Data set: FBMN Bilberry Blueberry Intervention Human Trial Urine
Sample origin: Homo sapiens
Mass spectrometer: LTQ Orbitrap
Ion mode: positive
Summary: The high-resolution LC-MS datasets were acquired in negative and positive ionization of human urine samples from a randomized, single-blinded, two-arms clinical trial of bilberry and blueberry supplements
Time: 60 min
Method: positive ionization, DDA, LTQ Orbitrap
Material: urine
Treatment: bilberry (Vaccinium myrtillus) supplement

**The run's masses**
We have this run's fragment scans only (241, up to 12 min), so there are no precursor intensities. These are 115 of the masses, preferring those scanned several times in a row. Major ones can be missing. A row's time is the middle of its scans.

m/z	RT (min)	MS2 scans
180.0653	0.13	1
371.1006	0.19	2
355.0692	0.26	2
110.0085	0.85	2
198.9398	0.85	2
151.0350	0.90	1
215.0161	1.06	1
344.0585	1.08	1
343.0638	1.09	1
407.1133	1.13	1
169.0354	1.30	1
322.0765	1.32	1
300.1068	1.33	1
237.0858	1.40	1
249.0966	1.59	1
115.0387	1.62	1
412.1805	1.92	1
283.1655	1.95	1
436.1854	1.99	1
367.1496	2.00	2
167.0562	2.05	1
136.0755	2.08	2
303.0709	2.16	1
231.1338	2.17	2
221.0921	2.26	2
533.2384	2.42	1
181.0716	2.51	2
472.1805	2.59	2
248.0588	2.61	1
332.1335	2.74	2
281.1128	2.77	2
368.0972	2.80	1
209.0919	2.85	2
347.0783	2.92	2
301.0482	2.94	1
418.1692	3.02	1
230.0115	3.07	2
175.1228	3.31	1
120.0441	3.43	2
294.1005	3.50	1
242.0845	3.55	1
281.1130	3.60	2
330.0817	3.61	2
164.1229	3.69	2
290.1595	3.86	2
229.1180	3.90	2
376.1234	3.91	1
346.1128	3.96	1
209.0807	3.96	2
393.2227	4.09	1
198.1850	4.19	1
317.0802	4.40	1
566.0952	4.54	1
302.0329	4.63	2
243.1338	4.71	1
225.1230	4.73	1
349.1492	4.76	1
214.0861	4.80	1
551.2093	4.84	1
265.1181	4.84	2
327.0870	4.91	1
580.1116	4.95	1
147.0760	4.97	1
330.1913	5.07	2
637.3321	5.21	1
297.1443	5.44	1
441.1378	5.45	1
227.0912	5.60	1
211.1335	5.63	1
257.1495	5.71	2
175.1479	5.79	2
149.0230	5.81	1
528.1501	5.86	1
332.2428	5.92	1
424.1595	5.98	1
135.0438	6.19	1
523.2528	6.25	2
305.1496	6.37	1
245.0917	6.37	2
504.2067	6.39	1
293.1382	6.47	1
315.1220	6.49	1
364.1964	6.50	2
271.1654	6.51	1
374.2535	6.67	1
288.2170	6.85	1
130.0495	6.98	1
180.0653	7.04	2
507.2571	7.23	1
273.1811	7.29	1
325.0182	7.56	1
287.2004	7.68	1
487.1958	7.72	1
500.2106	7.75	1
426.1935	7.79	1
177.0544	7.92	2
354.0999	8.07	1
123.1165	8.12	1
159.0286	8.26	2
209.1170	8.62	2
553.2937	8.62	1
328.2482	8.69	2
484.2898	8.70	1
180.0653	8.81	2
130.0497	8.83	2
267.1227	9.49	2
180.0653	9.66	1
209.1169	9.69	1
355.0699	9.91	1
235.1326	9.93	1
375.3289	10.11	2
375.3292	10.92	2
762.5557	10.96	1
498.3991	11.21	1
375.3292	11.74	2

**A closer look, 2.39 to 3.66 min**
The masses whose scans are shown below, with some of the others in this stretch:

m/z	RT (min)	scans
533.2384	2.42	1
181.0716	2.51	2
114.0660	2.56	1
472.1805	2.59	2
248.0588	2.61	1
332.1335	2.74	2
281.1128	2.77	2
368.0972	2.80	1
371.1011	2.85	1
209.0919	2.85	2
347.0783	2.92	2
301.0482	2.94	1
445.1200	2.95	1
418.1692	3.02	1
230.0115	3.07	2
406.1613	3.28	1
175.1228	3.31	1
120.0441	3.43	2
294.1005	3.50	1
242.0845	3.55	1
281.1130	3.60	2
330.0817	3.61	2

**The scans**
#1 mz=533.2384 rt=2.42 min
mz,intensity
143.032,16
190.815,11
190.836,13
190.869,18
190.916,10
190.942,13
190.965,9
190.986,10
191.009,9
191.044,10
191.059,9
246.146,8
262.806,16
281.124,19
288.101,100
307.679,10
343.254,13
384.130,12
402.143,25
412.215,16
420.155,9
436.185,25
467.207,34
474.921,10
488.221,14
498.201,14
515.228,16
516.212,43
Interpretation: Best ion formula, uncertain: C29H33N4O6+. (p = 0.78).
Peak assignments: m/z 191.044 C9H7N2O3+ | m/z 191.059 C13H7N2+ | m/z 281.124 C12H17N4O4+ | m/z 288.101 C19H14NO2+ | m/z 384.130 C20H20N2O6+• | m/z 402.143 C23H20N3O4+ | m/z 420.155 C23H22N3O5+ | m/z 436.185 C24H26N3O5+ (C5H7NO lost) | m/z 467.207 C28H27N4O3+ | m/z 498.201 C29H28N3O5+ (H2O + NH3 lost) | m/z 515.228 C29H31N4O5+ (H2O lost) | m/z 516.212 C29H30N3O6+ (NH3 lost)

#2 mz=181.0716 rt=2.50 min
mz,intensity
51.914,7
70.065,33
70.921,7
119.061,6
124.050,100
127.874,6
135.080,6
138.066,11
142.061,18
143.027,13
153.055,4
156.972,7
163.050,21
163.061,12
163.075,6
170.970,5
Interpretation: C7H9N4O2+; most likely C7H8N4O2 as [M+H]+. No structure assigned. (p = 0.95).
Peak assignments: m/z 70.065 C4H8N+ | m/z 124.050 C5H6N3O+ (C2H3NO lost) | m/z 138.066 C6H8N3O+ (HNCO lost) | m/z 142.061 C5H8N3O2+ (C2HN lost) | m/z 163.061 C7H7N4O+ (H2O lost)
Candidates for C7H8N4O2 [M+H]+, with the chance of each: Paraxanthine, Cn1c(O)nc2ncn(C)c2c1=O (0.30) | 1,9-dimethyl-7H-purine-6,8-dione, Cn1cnc2c([nH]c(=O)n2C)c1=O (0.12) | Theophylline, Cn1c(=O)c2[nH]cnc2n(C)c1=O (0.11) | other (0.47)

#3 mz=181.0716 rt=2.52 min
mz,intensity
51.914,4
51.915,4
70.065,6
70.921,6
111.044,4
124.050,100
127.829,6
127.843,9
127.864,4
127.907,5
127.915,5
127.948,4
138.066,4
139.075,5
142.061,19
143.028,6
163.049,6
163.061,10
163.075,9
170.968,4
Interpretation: C7H9N4O2+; most likely C7H8N4O2 as [M+H]+. No structure assigned. (p = 0.95).
Peak assignments: m/z 70.065 C4H8N+ | m/z 124.050 C5H6N3O+ (C2H3NO lost) | m/z 138.066 C6H8N3O+ (HNCO lost) | m/z 142.061 C5H8N3O2+ (C2HN lost) | m/z 163.061 C7H7N4O+ (H2O lost)
Candidates for C7H8N4O2 [M+H]+, with the chance of each: Theophylline, Cn1c(=O)c2[nH]cnc2n(C)c1=O (0.44) | Paraxanthine, Cn1c(O)nc2ncn(C)c2c1=O (0.15) | 1,9-dimethyl-7H-purine-6,8-dione, Cn1cnc2c([nH]c(=O)n2C)c1=O (0.07) | other (0.34)

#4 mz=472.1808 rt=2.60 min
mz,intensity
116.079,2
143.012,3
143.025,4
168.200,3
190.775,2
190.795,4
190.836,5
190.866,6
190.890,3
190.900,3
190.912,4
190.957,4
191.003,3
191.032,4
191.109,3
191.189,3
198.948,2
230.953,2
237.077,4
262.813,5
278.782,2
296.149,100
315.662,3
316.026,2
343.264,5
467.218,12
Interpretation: Best ion formula, uncertain: C21H30NO11+. (p = 0.74).
Peak assignments: m/z 296.149 C15H22NO5+

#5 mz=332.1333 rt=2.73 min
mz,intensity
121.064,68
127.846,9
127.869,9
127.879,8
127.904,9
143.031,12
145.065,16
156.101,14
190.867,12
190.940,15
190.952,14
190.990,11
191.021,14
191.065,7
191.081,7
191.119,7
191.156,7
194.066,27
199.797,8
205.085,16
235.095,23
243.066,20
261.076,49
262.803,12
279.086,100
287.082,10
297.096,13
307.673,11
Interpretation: Composition C14H22NO8+; not identified further. (p = 1.00).
Peak assignments: m/z 121.064 C8H9O+ | m/z 145.065 C10H9O+ | m/z 156.101 C8H14NO2+ | m/z 194.066 C6H12NO6+ | m/z 205.085 C12H13O3+ | m/z 235.095 C13H15O4+ | m/z 261.076 C14H13O5+ | m/z 279.086 C14H15O6+ (2 H2O + NH3 lost) | m/z 297.096 C14H17O7+ (H2O + NH3 lost)

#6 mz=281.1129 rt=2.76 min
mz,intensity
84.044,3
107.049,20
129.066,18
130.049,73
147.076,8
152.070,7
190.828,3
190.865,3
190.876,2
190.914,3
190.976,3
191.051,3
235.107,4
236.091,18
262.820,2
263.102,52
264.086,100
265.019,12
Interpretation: C13H17N2O5+; most likely C13H16N2O5 as [M+H]+. No structure assigned. (p = 0.97).
Peak assignments: m/z 107.049 C7H7O+ | m/z 129.066 C5H9N2O2+ | m/z 130.049 C5H8NO3+ | m/z 147.076 C5H11N2O3+ | m/z 152.070 C8H10NO2+ | m/z 235.107 C12H15N2O3+ (CH2O2 lost) | m/z 236.091 C12H14NO4+ (CH3NO lost) | m/z 263.102 C13H15N2O4+ (H2O lost) | m/z 264.086 C13H14NO5+ (NH3 lost)

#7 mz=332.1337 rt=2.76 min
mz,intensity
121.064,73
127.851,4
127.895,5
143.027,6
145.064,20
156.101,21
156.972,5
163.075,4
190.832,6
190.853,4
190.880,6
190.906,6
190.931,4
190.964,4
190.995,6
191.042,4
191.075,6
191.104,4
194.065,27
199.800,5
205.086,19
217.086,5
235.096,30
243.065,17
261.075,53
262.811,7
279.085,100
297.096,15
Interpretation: Composition C14H22NO8+; not identified further. (p = 1.00).
Peak assignments: m/z 121.064 C8H9O+ | m/z 145.064 C10H9O+ | m/z 156.101 C8H14NO2+ | m/z 163.075 C10H11O2+ | m/z 194.065 C6H12NO6+ | m/z 205.086 C12H13O3+ | m/z 217.086 C13H13O3+ | m/z 235.096 C13H15O4+ | m/z 243.065 C14H11O4+ | m/z 261.075 C14H13O5+ | m/z 279.085 C14H15O6+ (2 H2O + NH3 lost) | m/z 297.096 C14H17O7+ (H2O + NH3 lost)

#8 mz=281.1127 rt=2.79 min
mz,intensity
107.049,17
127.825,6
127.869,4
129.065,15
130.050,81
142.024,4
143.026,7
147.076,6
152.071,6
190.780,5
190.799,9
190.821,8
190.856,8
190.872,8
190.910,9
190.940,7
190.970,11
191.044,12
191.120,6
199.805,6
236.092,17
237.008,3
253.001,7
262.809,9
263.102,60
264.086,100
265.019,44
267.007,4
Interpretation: C13H17N2O5+; most likely C13H16N2O5 as [M+H]+. No structure assigned. (p = 0.95).
Peak assignments: m/z 107.049 C7H7O+ | m/z 129.065 C5H9N2O2+ | m/z 130.050 C5H8NO3+ | m/z 147.076 C5H11N2O3+ | m/z 152.071 C8H10NO2+ | m/z 191.044 C9H7N2O3+ (C4H10O2 lost) | m/z 236.092 C12H14NO4+ (CH3NO lost) | m/z 263.102 C13H15N2O4+ (H2O lost) | m/z 264.086 C13H14NO5+ (NH3 lost)

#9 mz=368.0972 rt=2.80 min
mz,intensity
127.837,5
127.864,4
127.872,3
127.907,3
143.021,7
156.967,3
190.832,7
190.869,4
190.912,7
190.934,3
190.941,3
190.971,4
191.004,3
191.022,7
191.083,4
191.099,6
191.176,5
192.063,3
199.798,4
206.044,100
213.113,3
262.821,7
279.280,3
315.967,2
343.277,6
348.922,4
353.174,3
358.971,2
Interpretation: Best ion formula, uncertain: C16H18NO9+. (p = 0.59).
Peak assignments: m/z 206.044 C10H8NO4+
Candidates for C16H17NO9 [M+H]+, with the chance of each: Xanthurenate-8-O-glucoside, O=C(O)c1cc(O)c2cccc(OC3OC(CO)C(O)C(O)C3O)c2n1 (0.07) | Zeanoside B, O=C(O)c1cc(=O)[nH]c2c(OC3OC(CO)C(O)C(O)C3O)cccc12 (0.06) | other (0.87)

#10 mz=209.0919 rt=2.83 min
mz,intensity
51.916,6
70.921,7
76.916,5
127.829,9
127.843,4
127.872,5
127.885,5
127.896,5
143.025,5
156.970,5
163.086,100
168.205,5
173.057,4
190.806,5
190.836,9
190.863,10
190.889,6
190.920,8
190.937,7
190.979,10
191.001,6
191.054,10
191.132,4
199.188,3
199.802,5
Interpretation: C10H13N2O3+; most likely C10H12N2O3 as [M+H]+. No structure assigned. (p = 0.83).
Peak assignments: m/z 163.086 C9H11N2O+ (CH2O2 lost)

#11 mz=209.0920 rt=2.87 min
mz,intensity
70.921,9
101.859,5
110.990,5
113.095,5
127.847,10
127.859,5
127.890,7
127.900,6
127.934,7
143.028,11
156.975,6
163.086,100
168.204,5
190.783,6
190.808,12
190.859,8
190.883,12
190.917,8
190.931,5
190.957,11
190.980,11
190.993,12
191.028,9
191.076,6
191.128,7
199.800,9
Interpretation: C10H13N2O3+; most likely C10H12N2O3 as [M+H]+. No structure assigned. (p = 0.81).
Peak assignments: m/z 113.095 C7H13O+ (C3N2O2 lost) | m/z 163.086 C9H11N2O+ (CH2O2 lost)

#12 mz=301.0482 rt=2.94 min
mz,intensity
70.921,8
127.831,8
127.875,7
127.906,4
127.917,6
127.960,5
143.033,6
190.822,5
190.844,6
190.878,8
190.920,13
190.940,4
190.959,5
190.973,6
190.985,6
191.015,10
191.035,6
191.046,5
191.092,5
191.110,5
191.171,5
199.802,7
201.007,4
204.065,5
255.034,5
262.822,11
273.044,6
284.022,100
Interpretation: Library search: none. Candidate ion formulas, none certain: C11H13N2O6S+, score 0.45. Precursor loses NH3 to 284.022.

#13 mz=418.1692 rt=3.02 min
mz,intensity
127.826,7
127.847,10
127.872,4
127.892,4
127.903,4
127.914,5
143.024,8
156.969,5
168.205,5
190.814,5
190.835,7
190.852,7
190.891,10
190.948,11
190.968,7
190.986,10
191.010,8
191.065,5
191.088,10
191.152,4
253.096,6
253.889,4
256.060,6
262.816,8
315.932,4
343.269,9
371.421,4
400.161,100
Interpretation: Best ion formula, uncertain: C24H30Cl2NO+.

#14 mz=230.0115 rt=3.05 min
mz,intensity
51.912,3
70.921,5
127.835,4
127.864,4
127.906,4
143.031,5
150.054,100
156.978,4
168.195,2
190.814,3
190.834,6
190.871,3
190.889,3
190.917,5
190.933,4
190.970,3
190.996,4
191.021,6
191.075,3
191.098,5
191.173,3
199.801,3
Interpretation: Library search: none. Candidate ion formulas, none certain: C8H8NO5S+, score 0.25. Precursor loses SO3 to 150.054.

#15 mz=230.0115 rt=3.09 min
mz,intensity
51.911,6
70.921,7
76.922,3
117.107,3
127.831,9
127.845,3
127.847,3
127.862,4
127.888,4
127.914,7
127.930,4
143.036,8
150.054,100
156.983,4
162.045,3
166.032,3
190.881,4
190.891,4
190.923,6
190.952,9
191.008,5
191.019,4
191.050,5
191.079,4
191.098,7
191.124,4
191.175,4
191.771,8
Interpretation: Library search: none. Candidate ion formulas, none certain: C8H8NO5S+, score 0.09. Precursor loses SO3 to 150.054.

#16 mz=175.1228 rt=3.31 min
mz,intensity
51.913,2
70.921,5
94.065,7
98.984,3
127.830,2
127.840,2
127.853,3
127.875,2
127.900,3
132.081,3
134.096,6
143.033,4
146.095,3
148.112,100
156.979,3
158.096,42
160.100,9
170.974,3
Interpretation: C11H15N2+; most likely C11H14N2 as [M+H]+. No structure assigned. (p = 0.85).
Peak assignments: m/z 94.065 C6H8N+ (C5H7N lost) | m/z 134.096 C9H12N+ (C2H3N lost) | m/z 148.112 C10H14N+ (HCN lost) | m/z 158.096 C11H12N+ (NH3 lost)

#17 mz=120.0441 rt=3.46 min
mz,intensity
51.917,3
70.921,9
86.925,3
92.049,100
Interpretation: C7H6NO+; most likely C7H5NO as [M+H]+. No structure assigned. (p = 0.98).
Peak assignments: m/z 92.049 C6H6N+ (CO lost)
Candidates for C7H5NO [M+H]+, with the chance of each: 2-Hydroxybenzonitrile, N#Cc1ccccc1O (0.26) | Anthranil, c1ccc2nocc2c1 (0.06) | 4-Hydroxybenzonitrile, N#Cc1ccc(O)cc1 (0.04) | other (0.64)

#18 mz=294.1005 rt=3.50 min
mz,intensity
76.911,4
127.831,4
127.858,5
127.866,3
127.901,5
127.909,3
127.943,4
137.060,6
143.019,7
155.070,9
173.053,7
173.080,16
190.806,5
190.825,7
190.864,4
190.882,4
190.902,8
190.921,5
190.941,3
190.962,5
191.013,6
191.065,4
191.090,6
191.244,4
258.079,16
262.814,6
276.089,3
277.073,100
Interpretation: Best ion formula, uncertain: C11H20NO6S+. (p = 0.57).
Peak assignments: m/z 137.060 C8H9O2+ | m/z 155.070 C8H11O3+ | m/z 173.080 C8H13O4+ | m/z 191.090 C8H15O5+ | m/z 258.079 C11H16NO4S+ (2 H2O lost) | m/z 277.073 C11H17O6S+ (NH3 lost)

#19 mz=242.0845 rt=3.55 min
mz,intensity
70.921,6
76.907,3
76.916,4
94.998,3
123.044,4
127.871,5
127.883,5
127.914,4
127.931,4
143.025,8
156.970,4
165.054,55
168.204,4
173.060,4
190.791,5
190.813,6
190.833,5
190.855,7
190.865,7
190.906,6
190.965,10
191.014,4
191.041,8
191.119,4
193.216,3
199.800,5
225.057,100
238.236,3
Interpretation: Best ion formula, uncertain: C11H16NO3S+. (p = 0.57).
Peak assignments: m/z 123.044 C7H7O2+ | m/z 165.054 C9H9O3+ (C2H7NS lost) | m/z 173.060 C11H9O2+ | m/z 225.057 C11H13O3S+ (NH3 lost)

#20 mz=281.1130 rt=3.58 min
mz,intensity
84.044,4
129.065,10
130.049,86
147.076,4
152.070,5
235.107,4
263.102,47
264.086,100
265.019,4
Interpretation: C13H17N2O5+; most likely C13H16N2O5 as [M+H]+. No structure assigned. (p = 0.98).
Peak assignments: m/z 129.065 C5H9N2O2+ | m/z 130.049 C5H8NO3+ | m/z 152.070 C8H10NO2+ | m/z 263.102 C13H15N2O4+ (H2O lost) | m/z 264.086 C13H14NO5+ (NH3 lost)

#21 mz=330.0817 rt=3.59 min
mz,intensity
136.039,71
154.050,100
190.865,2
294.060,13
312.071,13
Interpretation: C13H16NO9+; most likely C13H15NO9 as [M+H]+. No structure assigned. (p = 0.99).
Peak assignments: m/z 136.039 C7H6NO2+ | m/z 154.050 C7H8NO3+ | m/z 294.060 C13H12NO7+ (2 H2O lost) | m/z 312.071 C13H14NO8+ (H2O lost)

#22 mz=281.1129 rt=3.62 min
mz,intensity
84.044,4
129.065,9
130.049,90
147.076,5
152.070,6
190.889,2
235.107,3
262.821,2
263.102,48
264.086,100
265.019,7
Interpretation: C13H17N2O5+; most likely C13H16N2O5 as [M+H]+. No structure assigned. (p = 0.98). Likely class: Carboxylic acids and derivatives.
Peak assignments: m/z 129.065 C5H9N2O2+ | m/z 130.049 C5H8NO3+ | m/z 147.076 C5H11N2O3+ | m/z 152.070 C8H10NO2+ | m/z 263.102 C13H15N2O4+ (H2O lost) | m/z 264.086 C13H14NO5+ (NH3 lost)

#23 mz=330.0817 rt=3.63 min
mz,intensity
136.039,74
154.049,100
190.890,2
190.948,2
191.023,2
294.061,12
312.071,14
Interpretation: C13H16NO9+; most likely C13H15NO9 as [M+H]+. No structure assigned. (p = 0.99).
Peak assignments: m/z 136.039 C7H6NO2+ | m/z 154.049 C7H8NO3+ | m/z 294.061 C13H12NO7+ (2 H2O lost) | m/z 312.071 C13H14NO8+ (H2O lost)

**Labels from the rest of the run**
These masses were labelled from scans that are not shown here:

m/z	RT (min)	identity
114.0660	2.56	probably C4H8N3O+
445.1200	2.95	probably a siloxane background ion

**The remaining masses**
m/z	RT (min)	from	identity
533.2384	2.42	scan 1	tentatively C29H33N4O6+
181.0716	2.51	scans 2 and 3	probably C7H8N4O2 [M+H]+
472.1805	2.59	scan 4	tentatively C21H30NO11+
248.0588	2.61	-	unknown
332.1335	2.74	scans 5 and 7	C14H22NO8+
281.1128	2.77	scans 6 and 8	probably C13H16N2O5 [M+H]+
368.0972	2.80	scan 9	tentatively C16H18NO9+
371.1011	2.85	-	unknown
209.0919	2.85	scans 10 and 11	probably C10H12N2O3 [M+H]+
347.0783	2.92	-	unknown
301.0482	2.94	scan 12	unknown
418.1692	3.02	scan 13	tentatively C24H30Cl2NO+
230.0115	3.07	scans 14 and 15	unknown
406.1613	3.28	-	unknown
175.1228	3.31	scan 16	probably C11H14N2 [M+H]+
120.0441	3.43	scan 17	probably C7H5NO [M+H]+
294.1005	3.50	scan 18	tentatively C11H20NO6S+
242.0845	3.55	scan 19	tentatively C11H16NO3S+
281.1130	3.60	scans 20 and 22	probably C13H16N2O5 [M+H]+
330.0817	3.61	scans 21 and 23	probably C13H15NO9 [M+H]+